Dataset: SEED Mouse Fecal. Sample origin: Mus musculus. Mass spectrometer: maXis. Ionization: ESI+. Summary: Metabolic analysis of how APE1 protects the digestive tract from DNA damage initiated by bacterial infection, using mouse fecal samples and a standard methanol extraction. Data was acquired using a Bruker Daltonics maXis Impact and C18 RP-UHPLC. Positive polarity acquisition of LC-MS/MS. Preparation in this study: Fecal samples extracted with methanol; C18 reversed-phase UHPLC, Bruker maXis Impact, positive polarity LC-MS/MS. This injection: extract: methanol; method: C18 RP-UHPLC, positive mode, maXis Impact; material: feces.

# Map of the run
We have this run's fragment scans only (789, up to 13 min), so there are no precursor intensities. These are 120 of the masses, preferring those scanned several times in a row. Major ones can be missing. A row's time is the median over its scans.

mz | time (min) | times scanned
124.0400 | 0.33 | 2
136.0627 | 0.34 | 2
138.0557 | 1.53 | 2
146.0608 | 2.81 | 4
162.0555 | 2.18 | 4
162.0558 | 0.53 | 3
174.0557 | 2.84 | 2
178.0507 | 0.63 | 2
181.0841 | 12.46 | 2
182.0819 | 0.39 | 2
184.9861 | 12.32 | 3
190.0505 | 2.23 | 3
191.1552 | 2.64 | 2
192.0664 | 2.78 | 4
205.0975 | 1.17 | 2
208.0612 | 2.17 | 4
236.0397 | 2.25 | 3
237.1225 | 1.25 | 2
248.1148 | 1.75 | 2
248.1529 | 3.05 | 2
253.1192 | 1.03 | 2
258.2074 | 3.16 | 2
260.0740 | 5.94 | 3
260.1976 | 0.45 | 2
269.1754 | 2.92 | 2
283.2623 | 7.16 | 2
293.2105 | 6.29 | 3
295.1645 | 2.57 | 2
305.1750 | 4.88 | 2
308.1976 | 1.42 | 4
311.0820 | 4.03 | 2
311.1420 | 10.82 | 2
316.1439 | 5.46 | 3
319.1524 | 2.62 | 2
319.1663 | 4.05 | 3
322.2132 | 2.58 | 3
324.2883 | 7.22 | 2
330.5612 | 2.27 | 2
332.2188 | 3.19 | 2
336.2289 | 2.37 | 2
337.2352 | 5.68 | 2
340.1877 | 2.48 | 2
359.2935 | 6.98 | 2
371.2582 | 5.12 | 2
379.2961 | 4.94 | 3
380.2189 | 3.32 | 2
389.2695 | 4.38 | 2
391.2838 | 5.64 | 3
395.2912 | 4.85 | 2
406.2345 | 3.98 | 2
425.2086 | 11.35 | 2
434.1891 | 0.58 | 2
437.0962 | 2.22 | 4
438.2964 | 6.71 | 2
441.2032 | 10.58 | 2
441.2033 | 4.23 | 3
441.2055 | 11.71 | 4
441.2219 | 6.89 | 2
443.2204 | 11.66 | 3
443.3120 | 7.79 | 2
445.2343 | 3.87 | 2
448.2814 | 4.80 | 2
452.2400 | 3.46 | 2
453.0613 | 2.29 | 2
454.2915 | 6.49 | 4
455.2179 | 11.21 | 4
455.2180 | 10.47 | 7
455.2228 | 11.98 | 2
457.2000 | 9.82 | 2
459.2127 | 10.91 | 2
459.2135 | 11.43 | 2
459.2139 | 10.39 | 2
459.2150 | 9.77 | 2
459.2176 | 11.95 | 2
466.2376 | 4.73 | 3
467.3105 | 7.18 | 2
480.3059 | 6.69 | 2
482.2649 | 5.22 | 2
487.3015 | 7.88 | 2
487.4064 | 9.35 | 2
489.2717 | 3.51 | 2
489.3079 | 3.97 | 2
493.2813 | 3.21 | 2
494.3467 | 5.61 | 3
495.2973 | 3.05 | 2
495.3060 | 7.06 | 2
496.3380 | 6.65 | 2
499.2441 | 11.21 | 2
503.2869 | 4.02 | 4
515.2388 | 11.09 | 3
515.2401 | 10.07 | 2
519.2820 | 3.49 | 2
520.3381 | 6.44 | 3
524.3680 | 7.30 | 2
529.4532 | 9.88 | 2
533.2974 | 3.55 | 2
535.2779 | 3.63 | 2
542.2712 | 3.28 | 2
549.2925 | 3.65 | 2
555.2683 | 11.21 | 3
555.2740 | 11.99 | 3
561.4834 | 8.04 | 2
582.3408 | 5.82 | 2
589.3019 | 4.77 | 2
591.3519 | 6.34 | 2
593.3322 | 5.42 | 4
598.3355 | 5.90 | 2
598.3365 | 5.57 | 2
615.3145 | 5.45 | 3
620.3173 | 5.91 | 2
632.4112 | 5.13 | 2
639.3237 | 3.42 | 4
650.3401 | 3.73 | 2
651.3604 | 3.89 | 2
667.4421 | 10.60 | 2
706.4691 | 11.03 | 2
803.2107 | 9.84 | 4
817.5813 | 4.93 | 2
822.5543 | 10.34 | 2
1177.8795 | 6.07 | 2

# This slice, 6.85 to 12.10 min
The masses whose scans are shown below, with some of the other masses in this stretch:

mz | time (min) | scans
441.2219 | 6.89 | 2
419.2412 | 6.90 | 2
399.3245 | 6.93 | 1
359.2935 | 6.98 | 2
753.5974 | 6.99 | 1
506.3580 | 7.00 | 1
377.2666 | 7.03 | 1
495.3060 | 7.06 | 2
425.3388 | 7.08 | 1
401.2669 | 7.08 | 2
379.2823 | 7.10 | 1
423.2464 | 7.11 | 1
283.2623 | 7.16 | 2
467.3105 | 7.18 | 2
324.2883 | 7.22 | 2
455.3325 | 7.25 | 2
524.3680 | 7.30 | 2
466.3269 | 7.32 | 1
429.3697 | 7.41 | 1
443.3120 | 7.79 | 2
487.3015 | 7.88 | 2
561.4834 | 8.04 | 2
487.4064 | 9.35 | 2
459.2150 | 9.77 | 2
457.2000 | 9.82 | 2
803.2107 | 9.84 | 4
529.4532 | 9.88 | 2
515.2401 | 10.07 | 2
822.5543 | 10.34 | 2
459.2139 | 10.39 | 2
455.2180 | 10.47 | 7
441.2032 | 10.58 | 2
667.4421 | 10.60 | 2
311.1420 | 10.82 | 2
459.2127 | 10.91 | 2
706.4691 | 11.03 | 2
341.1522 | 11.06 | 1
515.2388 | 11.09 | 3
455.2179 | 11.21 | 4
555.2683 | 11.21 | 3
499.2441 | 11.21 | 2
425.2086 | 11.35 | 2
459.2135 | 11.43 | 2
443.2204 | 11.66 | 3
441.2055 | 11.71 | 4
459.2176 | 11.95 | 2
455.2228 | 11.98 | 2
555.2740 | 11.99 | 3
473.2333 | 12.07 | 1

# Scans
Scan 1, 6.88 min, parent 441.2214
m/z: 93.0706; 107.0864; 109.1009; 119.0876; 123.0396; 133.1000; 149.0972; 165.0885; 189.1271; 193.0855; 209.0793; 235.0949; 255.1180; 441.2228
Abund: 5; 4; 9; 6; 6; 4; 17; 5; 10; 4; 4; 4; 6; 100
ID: Tentative composition C24H34NaO6+. This scan alone may not settle the call. Confidence 0.82.
Peaks: 93.0706 C7H9+; 107.0864 C8H11+; 119.0876 C9H11+; 149.0972 C10H13O+; 165.0885 C8H14NaO2+; 441.2228 precursor

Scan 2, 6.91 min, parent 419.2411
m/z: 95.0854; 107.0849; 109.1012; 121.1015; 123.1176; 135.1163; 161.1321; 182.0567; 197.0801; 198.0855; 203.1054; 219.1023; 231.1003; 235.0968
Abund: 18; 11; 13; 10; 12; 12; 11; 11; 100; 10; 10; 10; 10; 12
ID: Tentative composition C24H35O6+. Confidence 0.81.
Peaks: 95.0854 C7H11+; 107.0849 C8H11+; 109.1012 C8H13+; 121.1015 C9H13+; 123.1176 C9H15+; 135.1163 C10H15+; 161.1321 C12H17+; 197.0801 C10H13O4+; 203.1054 C13H15O2+; 219.1023 C13H15O3+; 231.1003 C14H15O3+; 235.0968 C13H15O4+

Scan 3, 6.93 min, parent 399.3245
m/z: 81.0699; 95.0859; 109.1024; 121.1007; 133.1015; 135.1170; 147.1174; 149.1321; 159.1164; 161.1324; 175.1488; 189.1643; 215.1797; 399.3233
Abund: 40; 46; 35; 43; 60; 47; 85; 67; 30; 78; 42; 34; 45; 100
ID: C27H43O2+; most likely C27H46O4 as [M+H-2H2O]+. No structure assigned. Confidence 0.73. Likely class: Steroids and steroid derivatives.
Peaks: 81.0699 C6H9+; 95.0859 C7H11+; 109.1024 C8H13+; 121.1007 C9H13+; 133.1015 C10H13+; 135.1170 C10H15+; 147.1174 C11H15+; 149.1321 C11H17+; 159.1164 C12H15+; 161.1324 C12H17+; 175.1488 C13H19+; 189.1643 C14H21+; 215.1797 C16H23+; 399.3233 precursor
Structure candidates, most likely first: 3beta,7beta-Dihydroxy-5beta-cholestan-26-oic acid, CC(CCCC(C)C1CCC2C3C(O)CC4CC(O)CCC4(C)C3CCC12C)C(=O)O as [M+H-2H2O]+, p=21%; 3-hydroxy-5-cholestenoic acid, CC(CCCC(C)C1CCC2C3CC=C4CC(O)CCC4(C)C3CCC12C)C(=O)O as [M+H-H2O]+, p=20%; other, p=59%

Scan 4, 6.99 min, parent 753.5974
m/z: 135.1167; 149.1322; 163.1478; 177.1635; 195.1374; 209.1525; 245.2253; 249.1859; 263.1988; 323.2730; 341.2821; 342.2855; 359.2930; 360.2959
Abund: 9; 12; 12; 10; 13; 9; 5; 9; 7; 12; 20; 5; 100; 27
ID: Tentative composition C48H81O6+. This scan alone may not settle the call. Confidence 0.89.
Peaks: 135.1167 C10H15+; 149.1322 C11H17+; 163.1478 C12H19+; 177.1635 C13H21+; 195.1374 C12H19O2+; 209.1525 C13H21O2+; 245.2253 C18H29+; 249.1859 C16H25O2+; 263.1988 C17H27O2+; 323.2730 C24H35+; 341.2821 C24H37O+; 359.2930 C24H39O2+

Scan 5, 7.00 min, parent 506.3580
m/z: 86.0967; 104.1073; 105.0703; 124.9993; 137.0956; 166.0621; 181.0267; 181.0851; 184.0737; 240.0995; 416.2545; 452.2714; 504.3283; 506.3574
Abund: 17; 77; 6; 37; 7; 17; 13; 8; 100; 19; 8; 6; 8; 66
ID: Lipid LPC O-18:2 (C26H52NO6P, [M+H]+); chains and positions are not fixed. Confidence 0.91.
Peaks: 86.0967 C5H12N+; 104.1073 C5H14NO+; 105.0703 C8H9+; 124.9993 C2H6O4P+; 137.0956 C9H13O+; 166.0621 C5H13NO3P+; 181.0267 C5H10O5P+; 181.0851 C10H13O3+; 184.0737 C5H15NO4P+; 240.0995 C8H19NO5P+; 506.3574 precursor

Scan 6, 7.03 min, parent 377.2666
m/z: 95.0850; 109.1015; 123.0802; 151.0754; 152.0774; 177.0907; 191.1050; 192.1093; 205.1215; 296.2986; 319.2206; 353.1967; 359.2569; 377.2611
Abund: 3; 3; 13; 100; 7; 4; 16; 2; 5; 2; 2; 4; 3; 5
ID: [M+H]+ of C23H36O4; best candidate, uncertain: 9'-Carboxy-gamma-chromanol, Cc1c(O)cc2c(c1C)OC(C)(CCCC(C)CCCC(C)C(=O)O)CC2. Confidence 0.69. Likely class: Benzopyrans.
Peaks: 123.0802 C8H11O+; 151.0754 C9H11O2+; 177.0907 C11H13O2+; 191.1050 C12H15O2+; 205.1215 C13H17O2+
Structure candidates for C23H36O4 [M+H]+, most likely first: 9'-Carboxy-gamma-chromanol, Cc1c(O)cc2c(c1C)OC(C)(CCCC(C)CCCC(C)C(=O)O)CC2, p=69%; other, p=31%

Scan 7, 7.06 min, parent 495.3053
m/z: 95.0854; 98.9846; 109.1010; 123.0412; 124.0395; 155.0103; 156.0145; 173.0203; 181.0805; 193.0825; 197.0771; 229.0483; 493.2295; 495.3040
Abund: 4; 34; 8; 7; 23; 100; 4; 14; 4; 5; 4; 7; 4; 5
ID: A weak lead: LPG O-18:2, C24H47O8P, [M+H]+. Confidence 0.57.
Peaks: 98.9846 H4O4P+; 109.1010 C8H13+; 155.0103 C3H8O5P+; 173.0203 C3H10O6P+; 495.3040 precursor

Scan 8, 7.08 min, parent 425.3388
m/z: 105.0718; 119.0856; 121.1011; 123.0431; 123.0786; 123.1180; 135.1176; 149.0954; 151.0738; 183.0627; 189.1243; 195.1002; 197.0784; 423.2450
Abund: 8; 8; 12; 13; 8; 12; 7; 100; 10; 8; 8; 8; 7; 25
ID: Tentative composition C29H45O2+. This scan alone may not settle the call. Confidence 0.86.
Peaks: 105.0718 C8H9+; 119.0856 C9H11+; 121.1011 C9H13+; 123.0431 C7H7O2+; 123.1180 C9H15+; 135.1176 C10H15+; 149.0954 C10H13O+

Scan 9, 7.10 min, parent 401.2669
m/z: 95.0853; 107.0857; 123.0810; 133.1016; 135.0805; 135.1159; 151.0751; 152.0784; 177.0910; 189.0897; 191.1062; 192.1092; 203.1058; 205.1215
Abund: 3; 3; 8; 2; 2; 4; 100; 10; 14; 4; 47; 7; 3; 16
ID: [M+H]+ of C25H36O4; best candidate, uncertain: 11'-carboxy-gamma-tocotrienol, CC(=CCCC1(C)CCc2cc(O)c(C)c(C)c2O1)CCC=C(C)CCC(=O)O. Confidence 0.58. Likely class: Prenol lipids.
Peaks: 123.0810 C8H11O+; 151.0751 C9H11O2+; 177.0910 C11H13O2+; 191.1062 C12H15O2+; 205.1215 C13H17O2+
Structure candidates for C25H36O4 [M+H]+, most likely first: 11'-carboxy-gamma-tocotrienol, CC(=CCCC1(C)CCc2cc(O)c(C)c(C)c2O1)CCC=C(C)CCC(=O)O, p=58%; other, p=42%

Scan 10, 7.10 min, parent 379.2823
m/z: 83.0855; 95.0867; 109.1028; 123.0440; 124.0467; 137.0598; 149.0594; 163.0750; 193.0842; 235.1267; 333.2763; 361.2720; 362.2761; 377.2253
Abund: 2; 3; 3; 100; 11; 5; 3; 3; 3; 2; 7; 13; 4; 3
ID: Composition C23H39O4+; not identified further. This scan alone may not settle the call. Confidence 0.95.
Peaks: 123.0440 C7H7O2+; 137.0598 C8H9O2+; 333.2763 C22H37O2+ (CH2O2 lost); 361.2720 C23H37O3+ (H2O lost)

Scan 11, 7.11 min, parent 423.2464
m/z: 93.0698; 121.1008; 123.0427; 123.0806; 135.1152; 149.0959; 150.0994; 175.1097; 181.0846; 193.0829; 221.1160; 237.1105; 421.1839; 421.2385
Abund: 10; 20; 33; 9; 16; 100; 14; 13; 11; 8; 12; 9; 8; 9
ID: Elutes with scan 9, and together they fit one molecule, C25H36O4, as [M+H]+ there and [M+Na]+ here. So this ion is probably C25H36NaO4+.
Peaks: 93.0698 C7H9+; 123.0806 C8H11O+; 175.1097 C10H16NaO+; 193.0829 C9H14NaO3+

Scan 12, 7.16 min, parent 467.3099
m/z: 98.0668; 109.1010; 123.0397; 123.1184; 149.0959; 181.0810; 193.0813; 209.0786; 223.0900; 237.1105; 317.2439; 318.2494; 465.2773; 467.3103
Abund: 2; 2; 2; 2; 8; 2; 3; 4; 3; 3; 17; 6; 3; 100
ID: C28H44NaO4+; most likely C28H44O4 as [M+Na]+. No structure assigned. Another ion of the same compound would help confirm this. Confidence 0.75.
Peaks: 109.1010 C8H13+; 123.1184 C9H15+; 209.0786 C9H14NaO4+; 317.2439 C19H34NaO2+; 467.3103 precursor

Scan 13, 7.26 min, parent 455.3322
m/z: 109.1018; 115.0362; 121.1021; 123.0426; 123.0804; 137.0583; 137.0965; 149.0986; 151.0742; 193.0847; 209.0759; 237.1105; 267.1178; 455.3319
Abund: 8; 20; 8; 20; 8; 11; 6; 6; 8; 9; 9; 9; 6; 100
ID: Tentative composition C24H48NaO6+. This scan alone may not settle the call. Confidence 0.77.
Peaks: 109.1018 C8H13+; 115.0362 C3H8NaO3+; 121.1021 C9H13+; 123.0804 C8H11O+; 137.0965 C9H13O+; 455.3319 precursor

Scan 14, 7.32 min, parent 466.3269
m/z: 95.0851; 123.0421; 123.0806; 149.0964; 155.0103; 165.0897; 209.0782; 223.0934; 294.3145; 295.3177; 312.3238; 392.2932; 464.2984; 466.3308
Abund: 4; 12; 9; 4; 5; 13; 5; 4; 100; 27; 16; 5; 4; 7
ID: C23H49NO6P+; most likely C23H48NO6P as [M+H]+. No structure assigned. Confidence 0.90. Likely class: Glycerophospholipids.
Peaks: 95.0851 C7H11+; 123.0806 C8H11O+; 149.0964 C10H13O+; 155.0103 C3H8O5P+; 165.0897 C10H13O2+; 294.3145 C20H40N+; 312.3238 C20H42NO+; 392.2932 C20H43NO4P+ (C3H6O2 lost); 466.3308 precursor
Structure candidates for C23H48NO6P [M+H]+, most likely first: CCCCCCCCC=CCCCCCCCCNCCOP(=O)(O)OCC(O)CO (in silico), p=9%; other, p=91%

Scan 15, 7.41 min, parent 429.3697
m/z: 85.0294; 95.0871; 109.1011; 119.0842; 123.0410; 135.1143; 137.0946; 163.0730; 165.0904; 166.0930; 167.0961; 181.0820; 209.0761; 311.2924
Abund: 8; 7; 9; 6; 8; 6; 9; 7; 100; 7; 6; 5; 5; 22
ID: C29H49O2+; most likely C29H48O2 as [M+H]+. No structure assigned. Confidence 0.79. Likely class: Prenol lipids. This scan alone may not settle the call.
Peaks: 85.0294 C4H5O2+; 95.0871 C7H11+; 109.1011 C8H13+; 119.0842 C9H11+; 165.0904 C10H13O2+; 311.2924 C20H39O2+
Structure candidates for C29H48O2 [M+H]+, most likely first: Cc1c(C)c2c(c(C)c1O)CCC(C)(C=CCC(C)CCCC(C)CCCC(C)C)O2, p=17%; Cc1c(C)c2c(c(C)c1O)CCC(C)(CCCC(C)CCCC(C)CCC1CC1C)O2, p=5%; C=C(C)C(CCC(C)CCCC(C)C)CCC1(C)CCc2c(C)c(O)c(C)c(C)c2O1, p=4%; CCCCCCCCCCCCCC=CCC1(C)CCc2c(C)c(O)c(C)c(C)c2O1, p=3%; other, p=71%

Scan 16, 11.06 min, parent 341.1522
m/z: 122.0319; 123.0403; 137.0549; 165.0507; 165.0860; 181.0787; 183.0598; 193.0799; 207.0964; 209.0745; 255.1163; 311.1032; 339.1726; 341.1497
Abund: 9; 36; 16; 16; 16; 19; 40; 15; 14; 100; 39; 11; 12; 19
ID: Tentative formulas, best first: C16H25N2O4S+ 0.11.

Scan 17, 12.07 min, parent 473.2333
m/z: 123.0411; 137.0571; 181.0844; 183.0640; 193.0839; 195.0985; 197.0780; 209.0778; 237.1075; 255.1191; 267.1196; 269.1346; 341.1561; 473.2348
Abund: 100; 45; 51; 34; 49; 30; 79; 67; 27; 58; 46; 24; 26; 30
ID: Tentative composition C21H38NaO10+. Another ion of the same compound would help confirm this. Confidence 0.65.
Peaks: 123.0411 C5H8NaO2+; 137.0571 C6H10NaO2+; 193.0839 C9H14NaO3+; 195.0985 C9H16NaO3+; 197.0780 C8H14NaO4+; 209.0778 C9H14NaO4+; 267.1196 C12H20NaO5+; 269.1346 C12H22NaO5+; 341.1561 C15H26NaO7+; 473.2348 precursor

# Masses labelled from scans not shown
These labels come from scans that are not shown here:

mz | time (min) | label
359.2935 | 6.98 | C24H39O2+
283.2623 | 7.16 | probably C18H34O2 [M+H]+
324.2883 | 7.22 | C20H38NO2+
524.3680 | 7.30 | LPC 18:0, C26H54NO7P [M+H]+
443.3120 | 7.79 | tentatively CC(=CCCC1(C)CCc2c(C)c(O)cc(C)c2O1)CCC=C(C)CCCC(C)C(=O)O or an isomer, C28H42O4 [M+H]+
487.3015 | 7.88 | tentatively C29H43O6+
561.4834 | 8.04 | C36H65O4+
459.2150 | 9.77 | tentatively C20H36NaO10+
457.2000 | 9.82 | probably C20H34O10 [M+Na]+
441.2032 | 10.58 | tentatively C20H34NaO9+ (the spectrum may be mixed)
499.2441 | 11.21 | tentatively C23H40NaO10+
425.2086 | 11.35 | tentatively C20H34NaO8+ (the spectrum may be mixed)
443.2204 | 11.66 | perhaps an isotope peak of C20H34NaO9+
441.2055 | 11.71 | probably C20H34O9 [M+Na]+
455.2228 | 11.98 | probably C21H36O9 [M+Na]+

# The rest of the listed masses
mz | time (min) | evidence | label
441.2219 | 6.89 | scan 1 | tentatively C24H34NaO6+
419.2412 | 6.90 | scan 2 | tentatively C24H35O6+
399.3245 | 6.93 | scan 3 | probably C27H46O4 [M+H-2H2O]+
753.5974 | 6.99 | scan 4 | tentatively C48H81O6+
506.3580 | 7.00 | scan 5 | LPC O-18:2, C26H52NO6P [M+H]+
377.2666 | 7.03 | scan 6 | tentatively 9'-Carboxy-gamma-chromanol, C23H36O4 [M+H]+
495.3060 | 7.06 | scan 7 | tentatively LPG O-18:2, C24H47O8P [M+H]+
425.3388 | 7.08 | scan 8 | tentatively C29H45O2+
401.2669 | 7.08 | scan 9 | tentatively 11'-carboxy-gamma-tocotrienol, C25H36O4 [M+H]+
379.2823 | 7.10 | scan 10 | probably C23H39O4+
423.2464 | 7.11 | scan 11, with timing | probably [M+Na]+ of the molecule that gives 401.2669 (tentatively 11'-carboxy-gamma-tocotrienol)
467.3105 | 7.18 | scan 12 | probably C28H44O4 [M+Na]+
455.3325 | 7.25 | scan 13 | tentatively C24H48NaO6+
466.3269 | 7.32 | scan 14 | probably C23H48NO6P [M+H]+
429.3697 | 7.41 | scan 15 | probably C29H48O2 [M+H]+
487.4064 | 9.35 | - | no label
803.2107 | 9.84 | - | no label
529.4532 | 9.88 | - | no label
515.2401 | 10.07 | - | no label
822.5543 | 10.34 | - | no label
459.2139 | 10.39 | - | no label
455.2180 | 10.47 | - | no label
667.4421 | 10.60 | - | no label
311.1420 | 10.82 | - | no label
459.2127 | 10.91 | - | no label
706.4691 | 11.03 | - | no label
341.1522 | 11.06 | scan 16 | no label
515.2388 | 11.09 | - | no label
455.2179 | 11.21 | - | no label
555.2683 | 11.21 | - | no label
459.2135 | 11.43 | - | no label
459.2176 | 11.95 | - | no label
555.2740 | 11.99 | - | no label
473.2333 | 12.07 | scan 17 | tentatively C21H38NaO10+

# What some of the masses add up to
- At 7.08 min, 2 masses probably come from one molecule, tentatively 11'-carboxy-gamma-tocotrienol (C25H36O4): 401.2669 [M+H]+ and 423.2464 [M+Na]+.